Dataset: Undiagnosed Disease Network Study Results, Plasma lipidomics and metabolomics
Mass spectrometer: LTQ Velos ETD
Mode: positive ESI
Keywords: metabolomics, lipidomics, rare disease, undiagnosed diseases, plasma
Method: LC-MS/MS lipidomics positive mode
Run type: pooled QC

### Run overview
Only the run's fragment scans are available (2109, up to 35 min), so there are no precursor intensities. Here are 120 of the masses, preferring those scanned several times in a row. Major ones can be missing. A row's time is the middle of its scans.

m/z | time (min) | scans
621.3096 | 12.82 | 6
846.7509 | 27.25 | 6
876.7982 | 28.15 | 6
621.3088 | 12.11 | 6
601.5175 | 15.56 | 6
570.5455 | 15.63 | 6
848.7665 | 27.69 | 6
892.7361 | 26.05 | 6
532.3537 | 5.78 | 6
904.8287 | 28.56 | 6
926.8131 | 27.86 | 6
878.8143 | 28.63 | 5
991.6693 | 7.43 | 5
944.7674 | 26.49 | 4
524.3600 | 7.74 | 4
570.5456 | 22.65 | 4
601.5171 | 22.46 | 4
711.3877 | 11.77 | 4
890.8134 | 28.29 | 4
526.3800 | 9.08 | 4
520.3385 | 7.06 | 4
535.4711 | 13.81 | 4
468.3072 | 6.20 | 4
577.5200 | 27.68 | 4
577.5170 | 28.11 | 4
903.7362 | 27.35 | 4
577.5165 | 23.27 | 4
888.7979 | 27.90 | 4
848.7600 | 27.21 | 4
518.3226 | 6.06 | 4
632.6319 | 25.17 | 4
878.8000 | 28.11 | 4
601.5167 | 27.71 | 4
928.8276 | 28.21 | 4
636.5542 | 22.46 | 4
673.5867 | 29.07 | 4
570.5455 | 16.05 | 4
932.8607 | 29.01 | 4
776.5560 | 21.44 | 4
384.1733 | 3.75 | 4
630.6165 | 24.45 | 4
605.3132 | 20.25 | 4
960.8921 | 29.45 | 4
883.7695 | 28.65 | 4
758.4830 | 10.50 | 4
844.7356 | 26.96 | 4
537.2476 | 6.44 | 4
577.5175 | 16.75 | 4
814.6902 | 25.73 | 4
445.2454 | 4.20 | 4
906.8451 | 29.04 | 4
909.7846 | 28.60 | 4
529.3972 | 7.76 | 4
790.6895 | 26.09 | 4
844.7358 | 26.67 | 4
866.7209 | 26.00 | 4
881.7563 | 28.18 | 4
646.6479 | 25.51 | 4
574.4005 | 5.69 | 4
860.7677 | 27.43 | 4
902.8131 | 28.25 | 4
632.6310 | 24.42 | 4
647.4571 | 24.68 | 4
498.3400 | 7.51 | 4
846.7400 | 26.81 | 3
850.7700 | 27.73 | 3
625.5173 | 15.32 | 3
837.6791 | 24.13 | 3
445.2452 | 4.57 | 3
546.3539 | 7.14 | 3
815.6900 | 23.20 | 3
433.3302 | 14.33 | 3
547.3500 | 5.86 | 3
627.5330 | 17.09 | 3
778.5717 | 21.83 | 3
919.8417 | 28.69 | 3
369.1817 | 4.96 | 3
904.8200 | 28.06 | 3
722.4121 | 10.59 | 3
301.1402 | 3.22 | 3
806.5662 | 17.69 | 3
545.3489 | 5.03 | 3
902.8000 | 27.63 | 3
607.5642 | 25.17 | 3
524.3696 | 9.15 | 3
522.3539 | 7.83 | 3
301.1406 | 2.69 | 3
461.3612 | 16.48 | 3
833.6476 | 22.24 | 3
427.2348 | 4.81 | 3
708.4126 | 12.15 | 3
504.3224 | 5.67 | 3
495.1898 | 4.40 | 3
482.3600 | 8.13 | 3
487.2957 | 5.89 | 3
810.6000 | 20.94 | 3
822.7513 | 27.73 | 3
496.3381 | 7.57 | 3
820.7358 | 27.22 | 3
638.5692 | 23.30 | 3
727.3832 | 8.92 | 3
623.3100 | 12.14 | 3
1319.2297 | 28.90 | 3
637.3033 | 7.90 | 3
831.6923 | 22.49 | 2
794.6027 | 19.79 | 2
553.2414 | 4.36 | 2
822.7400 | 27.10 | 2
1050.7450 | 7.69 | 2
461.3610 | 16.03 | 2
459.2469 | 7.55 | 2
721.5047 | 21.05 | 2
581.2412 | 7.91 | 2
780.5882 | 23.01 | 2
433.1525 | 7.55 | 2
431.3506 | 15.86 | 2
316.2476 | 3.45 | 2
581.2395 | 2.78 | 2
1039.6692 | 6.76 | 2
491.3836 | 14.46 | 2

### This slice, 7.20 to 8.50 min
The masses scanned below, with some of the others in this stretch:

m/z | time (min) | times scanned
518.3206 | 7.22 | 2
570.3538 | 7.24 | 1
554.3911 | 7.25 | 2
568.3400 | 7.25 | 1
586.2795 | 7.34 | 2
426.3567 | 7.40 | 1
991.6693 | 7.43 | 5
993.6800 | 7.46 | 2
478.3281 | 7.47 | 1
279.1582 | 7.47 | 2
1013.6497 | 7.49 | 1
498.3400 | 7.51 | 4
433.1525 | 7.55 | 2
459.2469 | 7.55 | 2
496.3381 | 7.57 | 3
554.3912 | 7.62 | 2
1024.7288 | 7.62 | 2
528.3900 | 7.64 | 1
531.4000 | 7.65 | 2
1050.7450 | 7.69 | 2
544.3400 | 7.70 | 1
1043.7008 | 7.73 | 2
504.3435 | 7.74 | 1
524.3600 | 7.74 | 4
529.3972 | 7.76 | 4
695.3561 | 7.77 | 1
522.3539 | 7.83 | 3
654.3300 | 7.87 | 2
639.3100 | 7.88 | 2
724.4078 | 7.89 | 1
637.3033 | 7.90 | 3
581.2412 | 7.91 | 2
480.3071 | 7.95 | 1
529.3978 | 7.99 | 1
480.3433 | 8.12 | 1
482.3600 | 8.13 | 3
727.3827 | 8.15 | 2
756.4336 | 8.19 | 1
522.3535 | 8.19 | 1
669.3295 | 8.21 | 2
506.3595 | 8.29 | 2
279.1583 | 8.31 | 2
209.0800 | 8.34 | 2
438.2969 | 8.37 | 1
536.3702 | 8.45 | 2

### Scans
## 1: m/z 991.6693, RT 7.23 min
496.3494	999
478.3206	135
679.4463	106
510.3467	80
A weak lead: LPC 16:0, C24H50NO7P, [2M+H]+. Another ion of the same compound would help confirm this. (p = 0.60)

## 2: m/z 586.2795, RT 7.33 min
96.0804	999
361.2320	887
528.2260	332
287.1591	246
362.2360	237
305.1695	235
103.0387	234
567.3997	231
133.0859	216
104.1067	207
By mass alone: 133.0859 C6H13O3+, 104.1067 C5H14NO+, 103.0387 C4H7O3+, 96.0804 C6H10N+.

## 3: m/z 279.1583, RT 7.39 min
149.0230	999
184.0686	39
Likely formula C16H22O4 ([M+H]+, ion C16H23O4+). (p = 0.88).
Possible structures for C16H22O4 [M+H]+ (probability):
Diisobutyl phthalate, CC(C)COC(=O)c1ccccc1C(=O)OCC(C)C 0.29
Dibutyl phthalate, CCCCOC(=O)c1ccccc1C(=O)OCCCC 0.08
Octyl hydrogen phthalate, CCCCCCCCOC(=O)c1ccccc1C(=O)O 0.05
not listed 0.58
Peak formulas, by exact mass:
149.0230 C8H5O3+ (C8H18O lost)

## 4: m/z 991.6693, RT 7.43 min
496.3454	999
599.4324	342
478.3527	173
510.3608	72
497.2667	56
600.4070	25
Tentative composition C48H101N2O14P2+. (p = 0.82).
Peak formulas, by exact mass:
478.3527 C28H48NO5+
599.4324 C29H65N2O6P2+

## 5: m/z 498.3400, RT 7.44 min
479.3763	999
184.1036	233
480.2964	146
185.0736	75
Tentative composition C27H48NO7+. This scan alone may not settle the call. Much of the strong signal is not assigned to this ion.

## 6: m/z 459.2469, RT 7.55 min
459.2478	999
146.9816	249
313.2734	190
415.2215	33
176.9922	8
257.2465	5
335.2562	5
[M+Na]+ of C21H41O7P; a weak lead is C=COP(=O)(O)OCC(O)COC(=O)CCCCCCCCCCCCCCC or something close to it. (p = 0.51).
Possible structures for C21H41O7P [M+Na]+ (probability):
C=COP(=O)(O)OCC(O)COC(=O)CCCCCCCCCCCCCCC 0.25
CCCCCCCCCCCCCCCC(=O)OCC(O)COP1(=O)OCCO1 (in silico) 0.10
not listed 0.65
Peak formulas, by exact mass:
146.9816 C2H5NaO4P+
313.2734 C19H37O3+ (C2H4NaO4P lost)
415.2215 C19H37NaO6P+ (C2H4O lost)
459.2478 precursor

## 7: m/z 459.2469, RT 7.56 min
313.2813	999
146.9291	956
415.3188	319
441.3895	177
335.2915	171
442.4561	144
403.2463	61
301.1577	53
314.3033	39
Tentative composition C21H41NaO7P+. This scan alone may not settle the call.

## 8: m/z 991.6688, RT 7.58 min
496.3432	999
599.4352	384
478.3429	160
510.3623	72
Tentative composition C48H101N2O14P2+. (p = 0.82).
Peak formulas, by exact mass:
478.3429 C28H49NO3P+
599.4352 C30H63O11+

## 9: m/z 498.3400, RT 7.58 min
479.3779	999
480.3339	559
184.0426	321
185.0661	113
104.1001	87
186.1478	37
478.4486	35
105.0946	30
Tentative composition C27H48NO7+. This scan alone may not settle the call. Much of the strong signal is not assigned to this ion.

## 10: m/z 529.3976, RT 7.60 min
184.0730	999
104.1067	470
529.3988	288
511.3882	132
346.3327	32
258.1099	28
Candidate ion formulas, none certain: C32H53N2O4+ 0.83; C25H58N2O7P+ 0.15. Top candidate: [M+H]+ of C32H52N2O4. If C32H53N2O4+: assigned product ions: 511.3882 C32H51N2O3+, 104.1067 C5H14NO+. Mass differences fit H2O to 511.3882.

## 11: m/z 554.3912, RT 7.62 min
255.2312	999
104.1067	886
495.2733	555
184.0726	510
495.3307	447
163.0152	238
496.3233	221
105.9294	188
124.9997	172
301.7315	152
Tentative composition C26H57N3O7P+. This scan alone may not settle the call. (p = 0.71).
Peak formulas, by exact mass:
104.1067 C5H14NO+
124.9997 C2H6O4P+
163.0152 C5H8O4P+
184.0726 C5H15NO4P+
255.2312 C16H31O2+

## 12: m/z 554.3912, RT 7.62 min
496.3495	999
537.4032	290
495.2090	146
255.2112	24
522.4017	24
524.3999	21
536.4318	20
Tentative composition C26H57N3O7P+. This scan alone may not settle the call. (p = 0.71).
Peak formulas, by exact mass:
496.3495 C23H51N3O6P+ (C3H6O lost)

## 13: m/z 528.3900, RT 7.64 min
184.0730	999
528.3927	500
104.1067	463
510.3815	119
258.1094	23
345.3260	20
Candidate ion formulas, none certain: C28H55N3O4P+ 0.09. Mass differences fit H2O to 510.3815. By mass alone: 104.1067 C5H14NO+.

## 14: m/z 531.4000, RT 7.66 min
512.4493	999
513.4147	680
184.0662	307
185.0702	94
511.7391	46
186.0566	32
Tentative composition C33H55O5+. This scan alone may not settle the call. Much of the strong signal is not assigned to this ion.

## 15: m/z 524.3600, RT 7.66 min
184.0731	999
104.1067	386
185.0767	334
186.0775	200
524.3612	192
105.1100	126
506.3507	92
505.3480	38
The ion is C26H53NO7P+. What was isolated is the M+2 isotope of that ion. (p = 0.96)

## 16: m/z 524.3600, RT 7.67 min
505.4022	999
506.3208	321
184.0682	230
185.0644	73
The ion is C26H53NO7P+. What was isolated is the M+2 isotope of that ion.

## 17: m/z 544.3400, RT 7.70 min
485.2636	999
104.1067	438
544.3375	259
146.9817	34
Probably LPC 20:4, C28H50NO7P, as [M+H]+. (p = 0.87).
Peak formulas, by exact mass:
104.1067 C5H14NO+
485.2636 C25H42O7P+ (C3H9N lost)
544.3375 precursor

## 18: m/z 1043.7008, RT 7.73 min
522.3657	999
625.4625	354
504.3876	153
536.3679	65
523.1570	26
The ion is C52H105N2O14P2+. This scan alone may not settle the call. Much of the strong signal is not assigned to this ion.

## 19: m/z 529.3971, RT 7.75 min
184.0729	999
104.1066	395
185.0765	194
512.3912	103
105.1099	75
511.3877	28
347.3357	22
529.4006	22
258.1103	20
Candidate ion formulas, none certain: C25H58N2O7P+ 0.13. By mass alone: 104.1066 C5H14NO+.

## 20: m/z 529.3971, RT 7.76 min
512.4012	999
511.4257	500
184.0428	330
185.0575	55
Tentative composition C32H53N2O4+. This scan alone may not settle the call.

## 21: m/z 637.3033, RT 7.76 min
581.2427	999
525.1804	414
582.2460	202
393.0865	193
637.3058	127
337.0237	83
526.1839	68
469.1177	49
Tentative composition C33H51O8P2+. (p = 0.58).
Possible structures for C33H50O8P2 [M+H]+ (probability):
CC(C)(C)c1ccc(OP2(=O)OCC3(CO2)COP(=O)(Oc2ccc(C(C)(C)C)cc2C(C)(C)C)OC3)c(C(C)(C)C)c1 0.47
not listed 0.53
Peak formulas, by exact mass:
337.0237 C11H15O8P2+
393.0865 C15H23O8P2+
469.1177 C21H27O8P2+ (C12H24 lost)
525.1804 C25H35O8P2+ (C8H16 lost)
581.2427 C29H43O8P2+ (C4H8 lost)
637.3058 precursor

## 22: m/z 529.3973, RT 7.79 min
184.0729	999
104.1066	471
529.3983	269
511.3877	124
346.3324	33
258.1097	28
Candidate ion formulas, none certain: C32H53N2O4+ 0.69. Top candidate: [M+H]+ of C32H52N2O4. If C32H53N2O4+: assigned product ions: 511.3877 C32H51N2O3+, 104.1066 C5H14NO+. Mass differences fit H2O to 511.3877.

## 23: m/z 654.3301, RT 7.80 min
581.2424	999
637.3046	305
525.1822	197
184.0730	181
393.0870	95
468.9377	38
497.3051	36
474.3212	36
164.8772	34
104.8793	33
Tentative composition C33H54NO8P2+. (p = 0.58).
Possible structures for C33H50O8P2 [M+NH4]+ (probability):
CC(C)(C)c1ccc(OP2(=O)OCC3(CO2)COP(=O)(Oc2ccc(C(C)(C)C)cc2C(C)(C)C)OC3)c(C(C)(C)C)c1 0.33
not listed 0.67
Peak formulas, by exact mass:
184.0730 C5H15NO4P+
393.0870 C15H23O8P2+
581.2424 C29H43O8P2+ (C4H11N lost)
637.3046 C33H51O8P2+ (NH3 lost)

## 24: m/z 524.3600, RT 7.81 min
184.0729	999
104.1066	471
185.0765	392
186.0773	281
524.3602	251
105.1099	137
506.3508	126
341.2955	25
The ion is C26H53NO7P+. What was isolated is the M+2 isotope of that ion. (p = 0.97)

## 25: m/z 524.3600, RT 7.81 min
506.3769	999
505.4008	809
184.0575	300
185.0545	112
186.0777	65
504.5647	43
The ion is C26H53NO7P+. What was isolated is the M+2 isotope of that ion.

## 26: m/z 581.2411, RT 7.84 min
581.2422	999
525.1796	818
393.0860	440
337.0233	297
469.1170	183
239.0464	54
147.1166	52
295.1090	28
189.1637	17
Candidate ion formulas, none certain: C29H43O8P2+ 0.20. Mass differences fit C4H8 to 525.1796. By mass alone: 147.1166 C11H15+.

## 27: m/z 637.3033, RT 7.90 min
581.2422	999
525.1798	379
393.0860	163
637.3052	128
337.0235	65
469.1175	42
Tentative composition C33H51O8P2+. Another ion of the same compound would help confirm this. (p = 0.62).
Peak formulas, by exact mass:
337.0235 C11H15O8P2+
393.0860 C15H23O8P2+
469.1175 C21H27O8P2+ (C12H24 lost)
525.1798 C25H35O8P2+ (C8H16 lost)
581.2422 C29H43O8P2+ (C4H8 lost)
637.3052 precursor

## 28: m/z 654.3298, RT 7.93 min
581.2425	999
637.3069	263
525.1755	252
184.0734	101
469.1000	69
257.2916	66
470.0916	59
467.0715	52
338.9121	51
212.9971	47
Tentative composition C33H54NO8P2+. (p = 0.58).
Possible structures for C33H50O8P2 [M+NH4]+ (probability):
CC(C)(C)c1ccc(OP2(=O)OCC3(CO2)COP(=O)(Oc2ccc(C(C)(C)C)cc2C(C)(C)C)OC3)c(C(C)(C)C)c1 0.33
not listed 0.67
Peak formulas, by exact mass:
184.0734 C5H15NO4P+
581.2425 C29H43O8P2+ (C4H11N lost)
637.3069 C33H51O8P2+ (NH3 lost)

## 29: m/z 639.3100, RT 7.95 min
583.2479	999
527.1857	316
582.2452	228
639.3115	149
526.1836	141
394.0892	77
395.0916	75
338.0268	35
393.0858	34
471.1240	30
Candidate ion formulas, none certain: C31H47N2O12+ 0.13. Mass differences fit C4H8 to 583.2479.

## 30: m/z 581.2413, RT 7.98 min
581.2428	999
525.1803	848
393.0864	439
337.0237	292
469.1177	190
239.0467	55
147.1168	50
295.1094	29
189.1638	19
Candidate ion formulas, none certain: C29H43O8P2+ 0.17. Mass differences fit C4H8 to 525.1803. By mass alone: 147.1168 C11H15+.

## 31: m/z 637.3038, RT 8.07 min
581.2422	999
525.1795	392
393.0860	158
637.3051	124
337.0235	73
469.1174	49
Tentative composition C33H51O8P2+. Another ion of the same compound would help confirm this. (p = 0.75).
Peak formulas, by exact mass:
337.0235 C11H15O8P2+
393.0860 C15H23O8P2+
469.1174 C21H27O8P2+ (C12H24 lost)
525.1795 C25H35O8P2+ (C8H16 lost)
581.2422 C29H43O8P2+ (C4H8 lost)
637.3051 precursor

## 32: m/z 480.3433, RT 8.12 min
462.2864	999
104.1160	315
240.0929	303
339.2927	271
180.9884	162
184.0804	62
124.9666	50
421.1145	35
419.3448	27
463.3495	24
Tentative composition C24H51NO6P+. This scan alone may not settle the call.

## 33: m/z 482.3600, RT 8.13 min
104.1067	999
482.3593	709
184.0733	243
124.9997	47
Probably LPC O-16:0, C24H52NO6P, as [M+H]+. (p = 0.84).
Peak formulas, by exact mass:
104.1067 C5H14NO+
124.9997 C2H6O4P+
184.0733 C5H15NO4P+
482.3593 precursor

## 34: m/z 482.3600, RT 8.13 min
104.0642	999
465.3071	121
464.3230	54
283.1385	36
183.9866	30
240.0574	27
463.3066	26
The ion is C24H53NO6P+. This scan alone may not settle the call. Much of the strong signal is not assigned to this ion.

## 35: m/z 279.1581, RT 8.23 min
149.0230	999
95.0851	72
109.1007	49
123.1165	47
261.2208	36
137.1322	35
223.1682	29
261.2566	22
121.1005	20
[M+H]+ of C16H22O4; a weak lead is Dibutyl phthalate, CCCCOC(=O)c1ccccc1C(=O)OCCCC or something close to it. (p = 0.51).
Peak formulas, by exact mass:
95.0851 C7H11+ (C9H12O4 lost)
109.1007 C8H13+ (C8H10O4 lost)
123.1165 C9H15+ (C7H8O4 lost)
149.0230 C8H5O3+ (C8H18O lost)

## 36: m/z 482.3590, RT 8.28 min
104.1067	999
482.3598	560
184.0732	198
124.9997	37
Probably LPC O-16:0, C24H52NO6P, as [M+H]+. (p = 0.84).
Peak formulas, by exact mass:
104.1067 C5H14NO+
184.0732 C5H15NO4P+
482.3598 precursor

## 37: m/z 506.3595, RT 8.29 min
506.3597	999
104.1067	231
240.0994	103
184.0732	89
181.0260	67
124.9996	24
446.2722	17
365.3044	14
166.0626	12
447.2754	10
[M+H]+ of LPC O-18:2, C26H52NO6P. (p = 0.92).
Peak formulas, by exact mass:
104.1067 C5H14NO+
124.9996 C2H6O4P+
166.0626 C5H13NO3P+
181.0260 C5H10O5P+
184.0732 C5H15NO4P+
240.0994 C8H19NO5P+
365.3044 C23H41O3+
506.3597 precursor

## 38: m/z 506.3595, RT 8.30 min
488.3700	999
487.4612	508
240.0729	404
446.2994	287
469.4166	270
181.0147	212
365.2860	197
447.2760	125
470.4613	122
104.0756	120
Tentative composition C26H53NO6P+.

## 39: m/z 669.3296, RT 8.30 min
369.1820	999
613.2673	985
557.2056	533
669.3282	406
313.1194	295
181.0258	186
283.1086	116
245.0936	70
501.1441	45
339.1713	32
Candidate ion formulas, none certain: C34H55O9P2+ 0.16. Mass differences fit C4H8 to 613.2673.

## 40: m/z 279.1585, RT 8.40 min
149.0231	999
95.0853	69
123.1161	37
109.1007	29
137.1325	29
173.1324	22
[M+H]+ of C16H22O4; a weak lead is Dibutyl phthalate, CCCCOC(=O)c1ccccc1C(=O)OCCCC or something close to it. (p = 0.52).
Peak formulas, by exact mass:
95.0853 C7H11+ (C9H12O4 lost)
149.0231 C8H5O3+ (C8H18O lost)

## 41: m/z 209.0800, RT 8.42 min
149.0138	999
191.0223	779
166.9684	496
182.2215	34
Tentative composition C11H13O4+. Much of the strong signal is not assigned to this ion.

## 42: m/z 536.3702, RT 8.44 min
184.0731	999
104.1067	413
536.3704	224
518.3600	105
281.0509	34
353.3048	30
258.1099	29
[M+H]+ of LPC 19:1, C27H54NO7P (rule-based lipid annotation).
Peak formulas, by exact mass:
104.1067 C5H14NO+
184.0731 C5H15NO4P+
518.3600 C27H53NO6P+ (H2O lost)
536.3704 precursor

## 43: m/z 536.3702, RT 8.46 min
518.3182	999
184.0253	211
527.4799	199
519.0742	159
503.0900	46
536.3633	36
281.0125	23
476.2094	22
The ion is C27H55NO7P+. This scan alone may not settle the call. Much of the strong signal is not assigned to this ion.

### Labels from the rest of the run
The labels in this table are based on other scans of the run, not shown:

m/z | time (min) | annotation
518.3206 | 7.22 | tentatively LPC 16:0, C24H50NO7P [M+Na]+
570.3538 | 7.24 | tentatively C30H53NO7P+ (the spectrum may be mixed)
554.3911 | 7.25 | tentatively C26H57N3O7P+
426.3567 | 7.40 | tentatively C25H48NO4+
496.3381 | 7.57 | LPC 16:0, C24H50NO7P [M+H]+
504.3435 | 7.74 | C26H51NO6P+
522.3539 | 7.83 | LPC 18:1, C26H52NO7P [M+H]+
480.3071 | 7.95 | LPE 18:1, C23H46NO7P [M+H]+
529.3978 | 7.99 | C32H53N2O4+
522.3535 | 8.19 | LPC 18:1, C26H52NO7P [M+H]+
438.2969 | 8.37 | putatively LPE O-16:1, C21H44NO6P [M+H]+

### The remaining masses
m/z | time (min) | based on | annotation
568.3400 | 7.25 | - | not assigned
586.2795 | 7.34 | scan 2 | not assigned
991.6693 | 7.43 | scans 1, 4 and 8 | tentatively LPC 16:0, C24H50NO7P [2M+H]+
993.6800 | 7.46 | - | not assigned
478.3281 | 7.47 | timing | probably [M+H-H2O]+ of the molecule that gives 991.6693 (tentatively LPC 16:0)
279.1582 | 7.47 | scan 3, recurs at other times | probably C16H22O4 [M+H]+ (perhaps background, or a peak's tail)
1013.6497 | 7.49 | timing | probably [2M+Na]+ of the molecule that gives 496.3381 (LPC 16:0)
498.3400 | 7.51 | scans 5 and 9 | tentatively C27H48NO7+ (the spectrum may be mixed)
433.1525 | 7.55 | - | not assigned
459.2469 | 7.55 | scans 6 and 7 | tentatively C=COP(=O)(O)OCC(O)COC(=O)CCCCCCCCCCCCCCC or an isomer, C21H41O7P [M+Na]+
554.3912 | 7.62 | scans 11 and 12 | tentatively C26H57N3O7P+
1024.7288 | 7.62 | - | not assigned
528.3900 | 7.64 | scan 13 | not assigned
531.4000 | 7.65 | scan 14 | tentatively C33H55O5+ (the spectrum may be mixed)
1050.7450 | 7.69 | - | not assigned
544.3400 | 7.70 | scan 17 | likely LPC 20:4, C28H50NO7P [M+H]+
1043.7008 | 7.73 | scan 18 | probably C52H105N2O14P2+ (the spectrum may be mixed)
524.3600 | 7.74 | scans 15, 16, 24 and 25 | perhaps an isotope peak of C26H53NO7P+
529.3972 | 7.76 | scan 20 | tentatively C32H53N2O4+
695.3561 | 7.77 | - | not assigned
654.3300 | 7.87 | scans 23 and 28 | tentatively C33H54NO8P2+
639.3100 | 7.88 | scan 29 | not assigned
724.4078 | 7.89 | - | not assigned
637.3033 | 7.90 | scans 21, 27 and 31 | tentatively C33H51O8P2+
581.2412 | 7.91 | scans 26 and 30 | not assigned
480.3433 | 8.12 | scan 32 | tentatively C24H51NO6P+
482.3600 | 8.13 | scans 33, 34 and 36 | likely LPC O-16:0, C24H52NO6P [M+H]+
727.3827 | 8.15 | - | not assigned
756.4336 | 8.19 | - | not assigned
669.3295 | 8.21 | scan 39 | not assigned
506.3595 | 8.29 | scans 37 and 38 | LPC O-18:2, C26H52NO6P [M+H]+
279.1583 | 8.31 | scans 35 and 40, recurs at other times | tentatively Dibutyl phthalate or an isomer, C16H22O4 [M+H]+, usually a lab contaminant (perhaps background, or a peak's tail)
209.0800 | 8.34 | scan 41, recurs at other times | tentatively C11H13O4+ (the spectrum may be mixed) (perhaps background, or a peak's tail)
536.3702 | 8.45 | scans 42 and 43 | LPC 19:1, C27H54NO7P [M+H]+

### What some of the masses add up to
- At 7.43 min, 2 masses probably come from one molecule, tentatively LPC 16:0 (C24H50NO7P): 991.6693 [2M+H]+ and 478.3281 [M+H-H2O]+.
- At 7.57 min, 2 masses probably come from one molecule, LPC 16:0 (C24H50NO7P): 496.3381 [M+H]+ and 1013.6497 [2M+Na]+.